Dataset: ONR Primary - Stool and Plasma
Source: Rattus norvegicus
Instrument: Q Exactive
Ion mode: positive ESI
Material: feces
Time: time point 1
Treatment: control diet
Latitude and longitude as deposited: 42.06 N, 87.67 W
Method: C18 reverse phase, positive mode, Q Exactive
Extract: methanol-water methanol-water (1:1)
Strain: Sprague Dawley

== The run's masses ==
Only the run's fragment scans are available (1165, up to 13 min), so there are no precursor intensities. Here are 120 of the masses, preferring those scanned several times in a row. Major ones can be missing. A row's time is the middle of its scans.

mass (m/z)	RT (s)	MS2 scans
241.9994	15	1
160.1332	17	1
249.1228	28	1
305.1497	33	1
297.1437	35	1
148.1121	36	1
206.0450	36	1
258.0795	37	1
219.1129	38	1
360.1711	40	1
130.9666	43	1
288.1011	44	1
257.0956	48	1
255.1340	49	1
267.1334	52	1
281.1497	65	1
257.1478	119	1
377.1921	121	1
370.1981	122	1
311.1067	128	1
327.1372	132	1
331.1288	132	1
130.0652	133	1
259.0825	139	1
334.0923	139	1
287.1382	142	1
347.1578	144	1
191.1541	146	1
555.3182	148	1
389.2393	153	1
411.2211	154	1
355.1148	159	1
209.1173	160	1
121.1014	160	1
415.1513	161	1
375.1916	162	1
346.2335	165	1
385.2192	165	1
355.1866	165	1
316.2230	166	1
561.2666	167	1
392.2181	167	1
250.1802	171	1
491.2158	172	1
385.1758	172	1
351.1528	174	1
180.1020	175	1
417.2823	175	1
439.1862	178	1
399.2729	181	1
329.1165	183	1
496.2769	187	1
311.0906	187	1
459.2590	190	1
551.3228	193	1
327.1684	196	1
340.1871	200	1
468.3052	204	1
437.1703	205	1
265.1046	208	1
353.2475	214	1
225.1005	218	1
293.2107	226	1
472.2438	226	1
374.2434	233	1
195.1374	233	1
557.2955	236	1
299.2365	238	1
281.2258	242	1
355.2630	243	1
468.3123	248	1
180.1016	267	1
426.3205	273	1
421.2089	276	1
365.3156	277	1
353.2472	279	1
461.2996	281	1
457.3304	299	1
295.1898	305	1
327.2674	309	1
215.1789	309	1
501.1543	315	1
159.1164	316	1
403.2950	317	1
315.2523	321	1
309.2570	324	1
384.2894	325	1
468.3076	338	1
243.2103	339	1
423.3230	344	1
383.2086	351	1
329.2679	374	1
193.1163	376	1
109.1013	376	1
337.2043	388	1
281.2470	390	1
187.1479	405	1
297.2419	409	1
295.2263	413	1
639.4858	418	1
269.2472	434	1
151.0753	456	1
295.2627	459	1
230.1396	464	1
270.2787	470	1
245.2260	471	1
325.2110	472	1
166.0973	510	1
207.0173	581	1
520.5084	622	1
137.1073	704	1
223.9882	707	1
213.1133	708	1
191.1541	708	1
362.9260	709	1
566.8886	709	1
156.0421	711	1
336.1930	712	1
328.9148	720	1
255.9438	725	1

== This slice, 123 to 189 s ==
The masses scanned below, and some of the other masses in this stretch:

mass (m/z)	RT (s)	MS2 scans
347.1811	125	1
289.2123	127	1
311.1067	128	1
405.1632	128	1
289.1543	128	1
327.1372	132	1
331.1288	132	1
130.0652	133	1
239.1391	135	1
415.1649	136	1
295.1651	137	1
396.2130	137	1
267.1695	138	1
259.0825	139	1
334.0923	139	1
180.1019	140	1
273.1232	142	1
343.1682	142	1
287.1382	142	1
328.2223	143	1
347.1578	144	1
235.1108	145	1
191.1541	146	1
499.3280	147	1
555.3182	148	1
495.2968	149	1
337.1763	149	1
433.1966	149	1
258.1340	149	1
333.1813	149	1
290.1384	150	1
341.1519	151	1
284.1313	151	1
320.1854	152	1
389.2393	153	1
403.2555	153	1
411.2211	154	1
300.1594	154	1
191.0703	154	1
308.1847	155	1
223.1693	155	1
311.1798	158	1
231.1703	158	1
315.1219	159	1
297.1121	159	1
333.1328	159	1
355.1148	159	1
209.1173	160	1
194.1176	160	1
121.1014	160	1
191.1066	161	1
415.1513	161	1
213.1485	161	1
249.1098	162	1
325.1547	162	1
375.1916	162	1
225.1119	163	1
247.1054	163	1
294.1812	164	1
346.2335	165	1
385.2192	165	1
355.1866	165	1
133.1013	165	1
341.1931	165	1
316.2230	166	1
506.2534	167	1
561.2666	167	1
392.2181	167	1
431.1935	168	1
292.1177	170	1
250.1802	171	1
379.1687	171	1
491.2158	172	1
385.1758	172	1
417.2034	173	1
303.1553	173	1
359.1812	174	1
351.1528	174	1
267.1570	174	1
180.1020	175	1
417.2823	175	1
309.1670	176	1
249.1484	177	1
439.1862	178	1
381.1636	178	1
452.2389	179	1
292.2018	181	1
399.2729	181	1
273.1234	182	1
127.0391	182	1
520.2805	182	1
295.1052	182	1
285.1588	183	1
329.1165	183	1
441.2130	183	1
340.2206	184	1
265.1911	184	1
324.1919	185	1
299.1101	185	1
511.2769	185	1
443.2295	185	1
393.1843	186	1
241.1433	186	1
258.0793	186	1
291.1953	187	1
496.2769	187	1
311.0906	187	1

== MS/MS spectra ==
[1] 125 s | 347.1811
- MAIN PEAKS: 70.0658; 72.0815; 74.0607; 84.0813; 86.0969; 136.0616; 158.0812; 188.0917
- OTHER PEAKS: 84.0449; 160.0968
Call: Level 4: C15H26N2O7 | [M+H]+.
Assigned peaks:
188.0917: C8H14NO4+
160.0968: C7H14NO3+
158.0812: C7H12NO3+
136.0616: C4H10NO4+
86.0969: C5H12N+
84.0813: C5H10N+
84.0449: C4H6NO+
74.0607: C3H8NO+
72.0815: C4H10N+
70.0658: C4H8N+

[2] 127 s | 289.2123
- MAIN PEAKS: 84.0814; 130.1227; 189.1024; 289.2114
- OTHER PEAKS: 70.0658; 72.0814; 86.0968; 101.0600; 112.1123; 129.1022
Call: Ion C14H29N2O4+; neutral C14H28N2O4, RDBE 2; structure open.
Assigned peaks:
289.2114: C14H29N2O4+ (precursor)
130.1227: C7H16NO+
129.1022: C6H13N2O+
112.1123: C7H14N+
101.0600: C5H9O2+
86.0968: C5H12N+
84.0814: C5H10N+
72.0814: C4H10N+
70.0658: C4H8N+

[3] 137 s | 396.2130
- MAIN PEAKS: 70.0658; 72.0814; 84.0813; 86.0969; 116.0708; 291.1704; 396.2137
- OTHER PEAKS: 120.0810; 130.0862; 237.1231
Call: Likely formula C19H29N3O6 ([M+H]+, ion C19H30N3O6+).
Assigned peaks:
396.2137: C19H30N3O6+ (precursor)
291.1704: C16H23N2O3+
237.1231: C12H17N2O3+
130.0862: C6H12NO2+
120.0810: C8H10N+
116.0708: C5H10NO2+
86.0969: C5H12N+
84.0813: C5H10N+
72.0814: C4H10N+
70.0658: C4H8N+

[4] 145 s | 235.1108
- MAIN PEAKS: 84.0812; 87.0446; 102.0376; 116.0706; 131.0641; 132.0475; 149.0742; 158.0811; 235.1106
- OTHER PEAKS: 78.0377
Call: Likely formula C9H18N2O3S ([M+H]+, ion C9H19N2O3S+).
Assigned peaks:
235.1106: C9H19N2O3S+ (precursor)
158.0811: C7H12NO3+ loss of C2H7NS
149.0742: C5H13N2OS+ loss of C4H6O2
132.0475: C5H10NOS+
131.0641: C5H11N2S+
116.0706: C5H10NO2+
102.0376: C4H8NS+
87.0446: C4H7O2+
84.0812: C5H10N+
78.0377: C2H8NS+
Chance of each structure for C9H18N2O3S [M+H]+:
13% CC(O)CC(=O)NCCC(=O)NCCS (in silico)
87% not listed

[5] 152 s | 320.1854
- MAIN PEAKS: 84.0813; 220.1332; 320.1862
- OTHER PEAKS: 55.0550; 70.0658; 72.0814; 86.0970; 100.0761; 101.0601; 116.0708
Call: The ion is C18H26NO4+.
Assigned peaks:
320.1862: C18H26NO4+ (precursor)
220.1332: C13H18NO2+
116.0708: C5H10NO2+
101.0601: C5H9O2+
100.0761: C5H10NO+
86.0970: C5H12N+
84.0813: C5H10N+
72.0814: C4H10N+
70.0658: C4H8N+
55.0550: C4H7+

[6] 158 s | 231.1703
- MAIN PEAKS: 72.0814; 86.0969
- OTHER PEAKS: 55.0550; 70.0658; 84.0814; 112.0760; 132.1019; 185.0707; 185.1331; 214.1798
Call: Likely formula C11H22N2O3 ([M+H]+, ion C11H23N2O3+). Likely class: Carboxylic acids and derivatives.
Assigned peaks:
132.1019: C6H14NO2+ loss of C5H9NO
112.0760: C6H10NO+
86.0969: C5H12N+
84.0814: C5H10N+
72.0814: C4H10N+
70.0658: C4H8N+
55.0550: C4H7+
Chance of each structure for C11H22N2O3 [M+H]+:
12% Valylleucine, CC(C)CC(NC(=O)C(N)C(C)C)C(=O)O
7% ValylIsoleucine, CCC(C)C(NC(=O)C(N)C(C)C)C(=O)O
81% not listed

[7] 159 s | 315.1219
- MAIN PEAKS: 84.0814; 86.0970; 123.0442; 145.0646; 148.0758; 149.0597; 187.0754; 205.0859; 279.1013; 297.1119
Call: Mass differences fit H2O to 297.1119, 2 H2O to 279.1013. Fragments with one fitting formula: 145.0646 C10H9O+, 123.0442 C7H7O2+, 86.0970 C5H12N+, 84.0814 C5H10N+.

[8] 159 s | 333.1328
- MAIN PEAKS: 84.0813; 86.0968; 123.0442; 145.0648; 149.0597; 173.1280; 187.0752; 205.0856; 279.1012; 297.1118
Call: Mass differences fit 2 H2O to 297.1118, 3 H2O to 279.1012, C6H10O4 to 187.0752. Fragments with one fitting formula: 123.0442 C7H7O2+, 86.0968 C5H12N+, 84.0813 C5H10N+.

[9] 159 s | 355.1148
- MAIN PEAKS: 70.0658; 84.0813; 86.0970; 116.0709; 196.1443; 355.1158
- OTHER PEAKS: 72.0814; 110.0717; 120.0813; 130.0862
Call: Fragments with one fitting formula: 130.0862 C6H12NO2+, 120.0813 C8H10N+, 116.0709 C5H10NO2+, 110.0717 C5H8N3+, 86.0970 C5H12N+, 84.0813 C5H10N+, 72.0814 C4H10N+, 70.0658 C4H8N+.

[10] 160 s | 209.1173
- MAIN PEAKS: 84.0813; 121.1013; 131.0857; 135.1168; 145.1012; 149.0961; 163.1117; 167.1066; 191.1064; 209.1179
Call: Neutral formula C12H16O3 ([M+H]+); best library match 2-Methyl-3-methoxy-4-phenylbutyric acid, SMILES COC(Cc1ccccc1)C(C)C(=O)O.
Assigned peaks:
209.1179: C12H17O3+ (precursor)
191.1064: C12H15O2+ loss of H2O
167.1066: C10H15O2+ loss of C2H2O
163.1117: C11H15O+ loss of CH2O2
149.0961: C10H13O+ loss of C2H4O2
145.1012: C11H13+ loss of CH2O2 + H2O
135.1168: C10H15+ loss of C2H2O3
131.0857: C10H11+ loss of C2H6O3
121.1013: C9H13+ loss of C3H4O3

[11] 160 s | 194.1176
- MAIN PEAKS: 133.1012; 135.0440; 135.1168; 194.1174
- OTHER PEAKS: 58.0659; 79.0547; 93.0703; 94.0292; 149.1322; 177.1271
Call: The ion is C11H16NO2+. A better scan would help confirm this.
Assigned peaks:
194.1174: C11H16NO2+ (precursor)
135.1168: C10H15+ loss of CHNO2
135.0440: C8H7O2+ loss of C3H9N
133.1012: C10H13+ loss of CH3NO2
94.0292: C5H4NO+
93.0703: C7H9+
79.0547: C6H7+
58.0659: C3H8N+

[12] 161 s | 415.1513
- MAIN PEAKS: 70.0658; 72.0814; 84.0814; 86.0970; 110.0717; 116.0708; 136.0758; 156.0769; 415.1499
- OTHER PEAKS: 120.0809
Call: Fragments with one fitting formula: 156.0769 C6H10N3O2+, 136.0758 C8H10NO+, 120.0809 C8H10N+, 116.0708 C5H10NO2+, 110.0717 C5H8N3+, 86.0970 C5H12N+, 84.0814 C5H10N+, 72.0814 C4H10N+, 70.0658 C4H8N+.

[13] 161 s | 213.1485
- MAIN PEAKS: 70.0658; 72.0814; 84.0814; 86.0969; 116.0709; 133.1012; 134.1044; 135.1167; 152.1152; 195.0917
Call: Fragments with one fitting formula: 135.1167 C10H15+.

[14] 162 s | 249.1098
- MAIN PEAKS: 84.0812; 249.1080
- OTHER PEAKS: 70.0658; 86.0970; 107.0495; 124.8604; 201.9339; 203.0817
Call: Fragments with one fitting formula: 107.0495 C7H7O+, 86.0970 C5H12N+, 84.0812 C5H10N+, 70.0658 C4H8N+.

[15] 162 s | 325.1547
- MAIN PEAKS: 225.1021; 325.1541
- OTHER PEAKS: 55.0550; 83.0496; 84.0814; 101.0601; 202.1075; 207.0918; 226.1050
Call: Candidate ion formulas, none certain: C19H21N2O3+ 0.49. Fragments with one fitting formula: 101.0601 C5H9O2+, 84.0814 C5H10N+, 83.0496 C5H7O+.

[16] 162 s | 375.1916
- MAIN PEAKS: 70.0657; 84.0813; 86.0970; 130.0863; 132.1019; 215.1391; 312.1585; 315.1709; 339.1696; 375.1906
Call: Likely formula C20H26N2O5 ([M+H]+, ion C20H27N2O5+).
Assigned peaks:
375.1906: C20H27N2O5+ (precursor)
315.1709: C18H23N2O3+ loss of C2H4O2
215.1391: C10H19N2O3+
132.1019: C6H14NO2+
130.0863: C6H12NO2+
86.0970: C5H12N+
84.0813: C5H10N+
70.0657: C4H8N+

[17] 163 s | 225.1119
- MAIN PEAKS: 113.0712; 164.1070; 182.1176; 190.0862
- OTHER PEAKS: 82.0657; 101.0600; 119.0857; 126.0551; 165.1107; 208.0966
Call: The ion is C12H17O4+. Another ion of the same compound would help confirm this. Some main peaks are unassigned, so the spectrum may be mixed.

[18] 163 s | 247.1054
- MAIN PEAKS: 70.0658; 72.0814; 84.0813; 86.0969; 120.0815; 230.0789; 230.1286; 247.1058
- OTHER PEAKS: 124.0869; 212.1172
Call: Mass differences fit NH3 to 230.0789. Fragments with one fitting formula: 124.0869 C6H10N3+, 120.0815 C8H10N+, 86.0969 C5H12N+, 84.0813 C5H10N+, 72.0814 C4H10N+, 70.0658 C4H8N+.

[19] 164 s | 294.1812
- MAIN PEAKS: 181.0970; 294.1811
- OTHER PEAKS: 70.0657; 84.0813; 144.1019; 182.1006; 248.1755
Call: Tentative composition C15H24N3O3+. Likely class: Carboxylic acids and derivatives.
Assigned peaks:
294.1811: C15H24N3O3+ (precursor)
248.1755: C14H22N3O+ loss of CH2O2
181.0970: C9H13N2O2+
144.1019: C7H14NO2+
84.0813: C5H10N+
70.0657: C4H8N+

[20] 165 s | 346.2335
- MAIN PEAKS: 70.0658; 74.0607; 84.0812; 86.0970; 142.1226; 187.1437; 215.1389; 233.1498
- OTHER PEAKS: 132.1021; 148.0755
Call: Likely formula C16H31N3O5 ([M+H]+, ion C16H32N3O5+). Likely class: Polypeptides.
Assigned peaks:
233.1498: C10H21N2O4+
215.1389: C10H19N2O3+
187.1437: C9H19N2O2+
148.0755: C9H10NO+
142.1226: C8H16NO+
132.1021: C6H14NO2+
86.0970: C5H12N+
84.0812: C5H10N+
74.0607: C3H8NO+
70.0658: C4H8N+
Chance of each structure for C16H31N3O5 [M+H]+:
13% Thr-Ile-Ile, CCC(C)C(NC(=O)C(NC(=O)C(N)C(C)O)C(C)CC)C(=O)O
7% Thr-Ile-Leu, CCC(C)C(NC(=O)C(N)C(C)O)C(=O)NC(CC(C)C)C(=O)O
5% Thr-Leu-Ile, CCC(C)C(NC(=O)C(CC(C)C)NC(=O)C(N)C(C)O)C(=O)O
75% not listed

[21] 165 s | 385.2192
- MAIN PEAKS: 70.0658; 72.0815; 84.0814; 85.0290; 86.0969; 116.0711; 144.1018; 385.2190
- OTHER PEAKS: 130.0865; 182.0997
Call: Fragments with one fitting formula: 144.1018 C7H14NO2+, 130.0865 C6H12NO2+, 116.0711 C5H10NO2+, 86.0969 C5H12N+, 85.0290 C4H5O2+, 84.0814 C5H10N+, 72.0815 C4H10N+, 70.0658 C4H8N+.

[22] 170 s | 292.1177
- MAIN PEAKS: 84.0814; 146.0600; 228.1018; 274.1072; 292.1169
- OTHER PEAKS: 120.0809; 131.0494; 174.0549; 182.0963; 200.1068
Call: The ion is C15H18NO5+.
Assigned peaks:
292.1169: C15H18NO5+ (precursor)
274.1072: C15H16NO4+ loss of H2O
228.1018: C14H14NO2+ loss of CH2O2 + H2O
200.1068: C13H14NO+ loss of C2H4O4
182.0963: C13H12N+
174.0549: C10H8NO2+
146.0600: C9H8NO+
131.0494: C9H7O+
120.0809: C8H10N+
84.0814: C5H10N+
Chance of each structure for C15H17NO5 [M+H]+:
14% O=C(O)CC=CCC(=O)NC(Cc1ccccc1)C(=O)O (in silico)
86% not listed

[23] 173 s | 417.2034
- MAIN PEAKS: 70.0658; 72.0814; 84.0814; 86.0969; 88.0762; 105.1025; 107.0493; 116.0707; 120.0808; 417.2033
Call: Fragments with one fitting formula: 120.0808 C8H10N+, 116.0707 C5H10NO2+, 107.0493 C7H7O+, 105.1025 C4H13N2O+, 88.0762 C4H10NO+, 86.0969 C5H12N+, 84.0814 C5H10N+, 72.0814 C4H10N+, 70.0658 C4H8N+.

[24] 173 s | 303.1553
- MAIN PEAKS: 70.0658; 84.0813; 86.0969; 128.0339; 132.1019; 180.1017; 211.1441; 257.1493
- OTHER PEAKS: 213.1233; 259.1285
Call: Likely formula C13H22N2O6 ([M+H]+, ion C13H23N2O6+). Likely class: Carboxylic acids and derivatives.
Assigned peaks:
259.1285: C11H19N2O5+ loss of C2H4O
257.1493: C12H21N2O4+ loss of CH2O2
213.1233: C10H17N2O3+ loss of C3H6O3
211.1441: C11H19N2O2+ loss of C2H4O4
180.1017: C10H14NO2+
132.1019: C6H14NO2+
128.0339: C5H6NO3+
86.0969: C5H12N+
84.0813: C5H10N+
70.0658: C4H8N+

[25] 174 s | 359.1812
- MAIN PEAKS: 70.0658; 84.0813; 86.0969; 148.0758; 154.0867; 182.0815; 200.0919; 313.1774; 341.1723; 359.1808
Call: Likely formula C16H26N2O7 ([M+H]+, ion C16H27N2O7+).
Assigned peaks:
359.1808: C16H27N2O7+ (precursor)
341.1723: C16H25N2O6+ loss of H2O
313.1774: C15H25N2O5+ loss of CH2O2
200.0919: C9H14NO4+
182.0815: C9H12NO3+
154.0867: C8H12NO2+
148.0758: C9H10NO+
86.0969: C5H12N+
84.0813: C5H10N+
70.0658: C4H8N+

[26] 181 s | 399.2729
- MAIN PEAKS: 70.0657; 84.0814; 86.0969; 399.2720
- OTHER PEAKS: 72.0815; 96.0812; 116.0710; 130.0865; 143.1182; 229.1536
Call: Fragments with one fitting formula: 143.1182 C7H15N2O+, 130.0865 C6H12NO2+, 116.0710 C5H10NO2+, 96.0812 C6H10N+, 86.0969 C5H12N+, 84.0814 C5H10N+, 70.0657 C4H8N+.

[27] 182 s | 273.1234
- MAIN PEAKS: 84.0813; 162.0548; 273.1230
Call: Tentative composition C15H17N2O3+.
Assigned peaks:
273.1230: C15H17N2O3+ (precursor)
162.0548: C9H8NO2+
84.0813: C5H10N+

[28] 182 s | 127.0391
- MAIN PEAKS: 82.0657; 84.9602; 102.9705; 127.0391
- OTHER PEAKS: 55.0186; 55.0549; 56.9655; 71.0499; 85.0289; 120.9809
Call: The ion is C6H7O3+. A better scan would help confirm this.

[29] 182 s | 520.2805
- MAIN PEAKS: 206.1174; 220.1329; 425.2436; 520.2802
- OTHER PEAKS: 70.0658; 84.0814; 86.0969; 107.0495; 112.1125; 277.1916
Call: Likely formula C22H41N5O7S ([M+H]+, ion C22H42N5O7S+). Likely class: Polypeptides. A better scan would help confirm this.
Assigned peaks:
520.2802: C22H42N5O7S+ (precursor)
425.2436: C17H37N4O6S+ loss of C5H5NO
277.1916: C16H25N2O2+
220.1329: C13H18NO2+
206.1174: C12H16NO2+
112.1125: C7H14N+
107.0495: C7H7O+
86.0969: C5H12N+
84.0814: C5H10N+
70.0658: C4H8N+

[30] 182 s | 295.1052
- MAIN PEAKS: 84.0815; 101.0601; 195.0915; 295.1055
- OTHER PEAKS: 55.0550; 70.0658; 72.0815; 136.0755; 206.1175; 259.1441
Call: Likely formula C15H16N2O3 ([M+Na]+, ion C15H16N2NaO3+). Another ion of the same compound would help confirm this.
Assigned peaks:
295.1055: C15H16N2NaO3+ (precursor)
195.0915: C13H11N2+
136.0755: C8H10NO+
101.0601: C5H9O2+
84.0815: C5H10N+
72.0815: C4H10N+
70.0658: C4H8N+
55.0550: C4H7+

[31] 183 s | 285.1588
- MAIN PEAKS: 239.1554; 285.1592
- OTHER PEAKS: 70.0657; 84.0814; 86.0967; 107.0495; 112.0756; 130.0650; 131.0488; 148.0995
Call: The ion is C17H21N2O2+.
Assigned peaks:
285.1592: C17H21N2O2+ (precursor)
239.1554: C16H19N2+ loss of CH2O2
148.0995: C9H12N2+•
131.0488: C9H7O+
130.0650: C9H8N+
112.0756: C6H10NO+
107.0495: C7H7O+
86.0967: C5H12N+
84.0814: C5H10N+
70.0657: C4H8N+
Chance of each structure for C17H20N2O2 [M+H]+:
24% 3-phenyl-2-(3-pyridin-3-ylpropylamino)propanoic acid, O=C(O)C(Cc1ccccc1)NCCCc1cccnc1
76% not listed

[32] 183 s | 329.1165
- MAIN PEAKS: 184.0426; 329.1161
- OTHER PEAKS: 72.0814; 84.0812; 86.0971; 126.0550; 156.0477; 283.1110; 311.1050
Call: Tentative composition C14H21N2O5S+.
Assigned peaks:
329.1161: C14H21N2O5S+ (precursor)
283.1110: C13H19N2O3S+ loss of CH2O2
184.0426: C8H10NO2S+
156.0477: C7H10NOS+
126.0550: C6H8NO2+
86.0971: C5H12N+
84.0812: C5H10N+
72.0814: C4H10N+

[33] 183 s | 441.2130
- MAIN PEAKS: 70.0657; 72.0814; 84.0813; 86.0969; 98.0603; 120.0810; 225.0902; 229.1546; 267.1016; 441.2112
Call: Candidate ion formulas, none certain: C23H29N4O5+ 0.49. Fragments with one fitting formula: 120.0810 C8H10N+, 98.0603 C5H8NO+, 86.0969 C5H12N+, 84.0813 C5H10N+, 72.0814 C4H10N+, 70.0657 C4H8N+.

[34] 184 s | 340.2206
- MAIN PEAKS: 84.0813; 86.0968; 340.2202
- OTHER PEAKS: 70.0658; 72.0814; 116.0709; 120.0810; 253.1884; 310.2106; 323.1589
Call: Likely formula C15H31N3O4 ([M+Na]+, ion C15H31N3NaO4+). Another ion of the same compound would help confirm this.
Assigned peaks:
340.2202: C15H31N3NaO4+ (precursor)
310.2106: C14H29N3NaO3+ loss of CH2O
253.1884: C12H26N2NaO2+ loss of C3H5NO2
120.0810: C8H10N+
116.0709: C5H10NO2+
86.0968: C5H12N+
84.0813: C5H10N+
72.0814: C4H10N+
70.0658: C4H8N+

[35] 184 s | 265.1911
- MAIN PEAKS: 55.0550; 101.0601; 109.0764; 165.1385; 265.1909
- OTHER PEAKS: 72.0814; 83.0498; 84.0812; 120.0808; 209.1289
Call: Tentative composition C15H25N2O2+.
Assigned peaks:
265.1909: C15H25N2O2+ (precursor)
209.1289: C11H17N2O2+ loss of C4H8
165.1385: C10H17N2+
120.0808: C8H10N+
109.0764: C6H9N2+
101.0601: C5H9O2+
84.0812: C5H10N+
83.0498: C5H7O+
72.0814: C4H10N+
55.0550: C4H7+

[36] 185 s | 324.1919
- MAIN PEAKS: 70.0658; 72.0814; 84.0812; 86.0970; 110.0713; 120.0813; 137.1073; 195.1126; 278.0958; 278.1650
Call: Tentative composition C16H26N3O4+. Another ion of the same compound would help confirm this.
Assigned peaks:
195.1126: C10H15N2O2+
137.1073: C8H13N2+
120.0813: C8H10N+
110.0713: C5H8N3+
86.0970: C5H12N+
84.0812: C5H10N+
72.0814: C4H10N+
70.0658: C4H8N+

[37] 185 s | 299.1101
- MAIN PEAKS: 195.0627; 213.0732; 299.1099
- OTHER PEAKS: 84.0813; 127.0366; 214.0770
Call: Likely 3R-[3R-(3R-Hydroxybutyryloxy)-butyryloxy)buteric acid, CC(O)CC(=O)OC(C)CC(=O)OC(C)CC(=O)O (C12H20O7, [M+Na]+).
Assigned peaks:
299.1099: C12H20NaO7+ (precursor)
213.0732: C8H14NaO5+ loss of C4H6O2
195.0627: C8H12NaO4+
127.0366: C4H8NaO3+
Chance of each structure for C12H20O7 [M+Na]+:
71% 3R-[3R-(3R-Hydroxybutyryloxy)-butyryloxy)buteric acid, CC(O)CC(=O)OC(C)CC(=O)OC(C)CC(=O)O
29% not listed

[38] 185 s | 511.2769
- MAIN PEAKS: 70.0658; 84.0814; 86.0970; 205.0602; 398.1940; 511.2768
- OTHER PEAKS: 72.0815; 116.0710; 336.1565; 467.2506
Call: Fragments with one fitting formula: 116.0710 C5H10NO2+, 86.0970 C5H12N+, 84.0814 C5H10N+, 72.0815 C4H10N+, 70.0658 C4H8N+.

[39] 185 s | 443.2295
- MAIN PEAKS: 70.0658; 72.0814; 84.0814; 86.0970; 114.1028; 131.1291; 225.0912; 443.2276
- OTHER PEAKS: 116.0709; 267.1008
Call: Likely formula C23H30N4O5 ([M+H]+, ion C23H31N4O5+).
Assigned peaks:
443.2276: C23H31N4O5+ (precursor)
267.1008: C15H13N3O2+•
225.0912: C15H13O2+
131.1291: C5H15N4+
116.0709: C5H10NO2+
114.1028: C5H12N3+
86.0970: C5H12N+
84.0814: C5H10N+
72.0814: C4H10N+
70.0658: C4H8N+

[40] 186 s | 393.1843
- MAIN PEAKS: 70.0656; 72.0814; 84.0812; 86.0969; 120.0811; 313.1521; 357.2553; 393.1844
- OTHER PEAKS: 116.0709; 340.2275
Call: Fragments with one fitting formula: 120.0811 C8H10N+, 116.0709 C5H10NO2+, 86.0969 C5H12N+, 84.0812 C5H10N+, 72.0814 C4H10N+, 70.0656 C4H8N+.

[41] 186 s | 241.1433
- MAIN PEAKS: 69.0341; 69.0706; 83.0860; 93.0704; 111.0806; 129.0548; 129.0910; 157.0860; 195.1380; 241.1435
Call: Mass differences fit CH2O2 to 195.1380. Fragments with one fitting formula: 157.0860 C8H13O3+, 129.0910 C7H13O2+, 129.0548 C6H9O3+, 111.0806 C7H11O+, 93.0704 C7H9+, 83.0860 C6H11+, 69.0341 C4H5O+.

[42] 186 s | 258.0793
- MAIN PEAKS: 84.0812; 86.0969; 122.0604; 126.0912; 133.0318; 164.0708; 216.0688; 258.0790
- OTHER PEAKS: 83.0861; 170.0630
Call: Candidate ion formulas, none certain: C11H16NO4S+ 0.89. If right, neutral C11H15NO4S, [M+H]+. If C11H16NO4S+: peaks explained: 216.0688 C9H14NO3S+, 170.0630 C8H12NOS+, 164.0708 C9H10NO2+, 133.0318 C5H9O2S+, 126.0912 C7H12NO+, 122.0604 C7H8NO+, 86.0969 C5H12N+, 84.0812 C5H10N+, 83.0861 C6H11+. Mass differences fit C2H2O to 216.0688.

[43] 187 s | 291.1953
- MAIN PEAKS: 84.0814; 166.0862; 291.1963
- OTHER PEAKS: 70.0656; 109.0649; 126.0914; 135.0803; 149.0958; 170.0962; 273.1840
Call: Fragments with one fitting formula: 135.0803 C9H11O+, 126.0914 C7H12NO+, 109.0649 C7H9O+, 84.0814 C5H10N+, 70.0656 C4H8N+.

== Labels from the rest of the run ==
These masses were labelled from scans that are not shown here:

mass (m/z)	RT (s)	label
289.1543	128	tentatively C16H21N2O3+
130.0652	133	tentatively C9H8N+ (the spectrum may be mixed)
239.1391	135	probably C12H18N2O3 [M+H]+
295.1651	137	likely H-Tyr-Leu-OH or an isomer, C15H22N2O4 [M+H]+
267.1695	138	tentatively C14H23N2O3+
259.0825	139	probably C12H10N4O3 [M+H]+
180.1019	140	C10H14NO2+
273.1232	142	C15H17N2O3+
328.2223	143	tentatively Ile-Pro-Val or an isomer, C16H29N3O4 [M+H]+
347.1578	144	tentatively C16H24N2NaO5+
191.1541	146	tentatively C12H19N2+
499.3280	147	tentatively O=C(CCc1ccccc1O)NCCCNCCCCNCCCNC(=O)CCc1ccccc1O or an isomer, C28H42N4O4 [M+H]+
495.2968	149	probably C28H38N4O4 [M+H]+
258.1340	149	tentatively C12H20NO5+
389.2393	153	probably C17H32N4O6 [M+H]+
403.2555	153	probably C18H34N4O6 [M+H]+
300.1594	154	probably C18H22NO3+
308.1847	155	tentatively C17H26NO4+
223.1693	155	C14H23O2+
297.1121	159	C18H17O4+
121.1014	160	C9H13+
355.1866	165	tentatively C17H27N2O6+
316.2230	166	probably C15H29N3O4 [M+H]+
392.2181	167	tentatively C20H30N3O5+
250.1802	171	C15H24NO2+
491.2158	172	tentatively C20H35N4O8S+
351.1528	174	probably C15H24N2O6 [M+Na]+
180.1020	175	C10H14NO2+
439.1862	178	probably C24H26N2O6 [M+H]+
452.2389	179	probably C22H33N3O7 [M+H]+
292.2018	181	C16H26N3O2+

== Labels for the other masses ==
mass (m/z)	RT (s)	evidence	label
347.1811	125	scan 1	probably C15H26N2O7 [M+H]+
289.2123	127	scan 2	C14H29N2O4+
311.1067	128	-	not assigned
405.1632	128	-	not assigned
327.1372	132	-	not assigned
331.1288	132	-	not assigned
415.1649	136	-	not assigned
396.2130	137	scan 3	probably C19H29N3O6 [M+H]+
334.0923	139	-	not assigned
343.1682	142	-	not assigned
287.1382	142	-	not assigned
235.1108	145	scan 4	probably C9H18N2O3S [M+H]+
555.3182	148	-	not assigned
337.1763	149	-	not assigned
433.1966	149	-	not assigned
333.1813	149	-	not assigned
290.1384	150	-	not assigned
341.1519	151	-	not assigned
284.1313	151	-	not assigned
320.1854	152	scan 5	C18H26NO4+
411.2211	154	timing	probably [M+Na]+ of the molecule that gives 389.2393 (C17H32N4O6)
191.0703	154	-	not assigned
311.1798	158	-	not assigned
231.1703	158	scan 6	probably C11H22N2O3 [M+H]+
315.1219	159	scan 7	not assigned
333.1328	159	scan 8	not assigned
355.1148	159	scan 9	not assigned
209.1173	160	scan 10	putatively 2-Methyl-3-methoxy-4-phenylbutyric acid, C12H16O3 [M+H]+
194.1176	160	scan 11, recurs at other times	probably C11H16NO2+ (perhaps background, or a peak's tail)
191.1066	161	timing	probably [M+H-H2O]+ of the molecule that gives 209.1173 (putatively 2-Methyl-3-methoxy-4-phenylbutyric acid)
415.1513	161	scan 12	not assigned
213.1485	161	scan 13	not assigned
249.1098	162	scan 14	not assigned
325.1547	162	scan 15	not assigned
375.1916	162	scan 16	probably C20H26N2O5 [M+H]+
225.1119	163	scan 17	probably C12H17O4+ (the spectrum may be mixed)
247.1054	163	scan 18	not assigned
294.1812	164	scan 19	tentatively C15H24N3O3+
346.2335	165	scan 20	probably C16H31N3O5 [M+H]+
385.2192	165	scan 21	not assigned
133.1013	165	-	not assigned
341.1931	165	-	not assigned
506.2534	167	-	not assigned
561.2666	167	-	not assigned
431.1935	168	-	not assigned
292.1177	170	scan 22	C15H18NO5+
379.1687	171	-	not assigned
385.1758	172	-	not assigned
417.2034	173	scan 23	not assigned
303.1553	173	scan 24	probably C13H22N2O6 [M+H]+
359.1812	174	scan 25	probably C16H26N2O7 [M+H]+
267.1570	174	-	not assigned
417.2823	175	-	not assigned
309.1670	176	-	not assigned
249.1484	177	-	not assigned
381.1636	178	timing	probably [M+Na]+ of the molecule that gives 359.1812 (C16H26N2O7)
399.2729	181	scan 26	not assigned
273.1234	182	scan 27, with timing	probably [M+H]+ of the molecule that gives 295.1052 (C15H16N2O3)
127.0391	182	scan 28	probably C6H7O3+
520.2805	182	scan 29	probably C22H41N5O7S [M+H]+
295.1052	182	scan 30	probably C15H16N2O3 [M+Na]+
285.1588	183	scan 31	C17H21N2O2+
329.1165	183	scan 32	tentatively C14H21N2O5S+
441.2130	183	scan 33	not assigned
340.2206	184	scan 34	probably C15H31N3O4 [M+Na]+
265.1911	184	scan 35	tentatively C15H25N2O2+
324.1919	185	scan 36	tentatively C16H26N3O4+
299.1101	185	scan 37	likely 3R-[3R-(3R-Hydroxybutyryloxy)-butyryloxy)buteric acid, C12H20O7 [M+Na]+
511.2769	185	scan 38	not assigned
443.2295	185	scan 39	probably C23H30N4O5 [M+H]+
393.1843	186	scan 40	not assigned
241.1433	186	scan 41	not assigned
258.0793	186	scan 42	not assigned
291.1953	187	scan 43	not assigned
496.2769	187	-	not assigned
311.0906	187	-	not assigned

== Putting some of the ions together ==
- At 153 s, 2 masses probably come from one molecule, C17H32N4O6: 389.2393 [M+H]+ and 411.2211 [M+Na]+.
- At 160 s, 2 masses probably come from one molecule, putatively 2-Methyl-3-methoxy-4-phenylbutyric acid (C12H16O3): 209.1173 [M+H]+ and 191.1066 [M+H-H2O]+.
- At 174 s, 2 masses probably come from one molecule, C16H26N2O7: 359.1812 [M+H]+ and 381.1636 [M+Na]+.
- At 182 s, 2 masses probably come from one molecule, C15H16N2O3: 295.1052 [M+Na]+ and 273.1234 [M+H]+.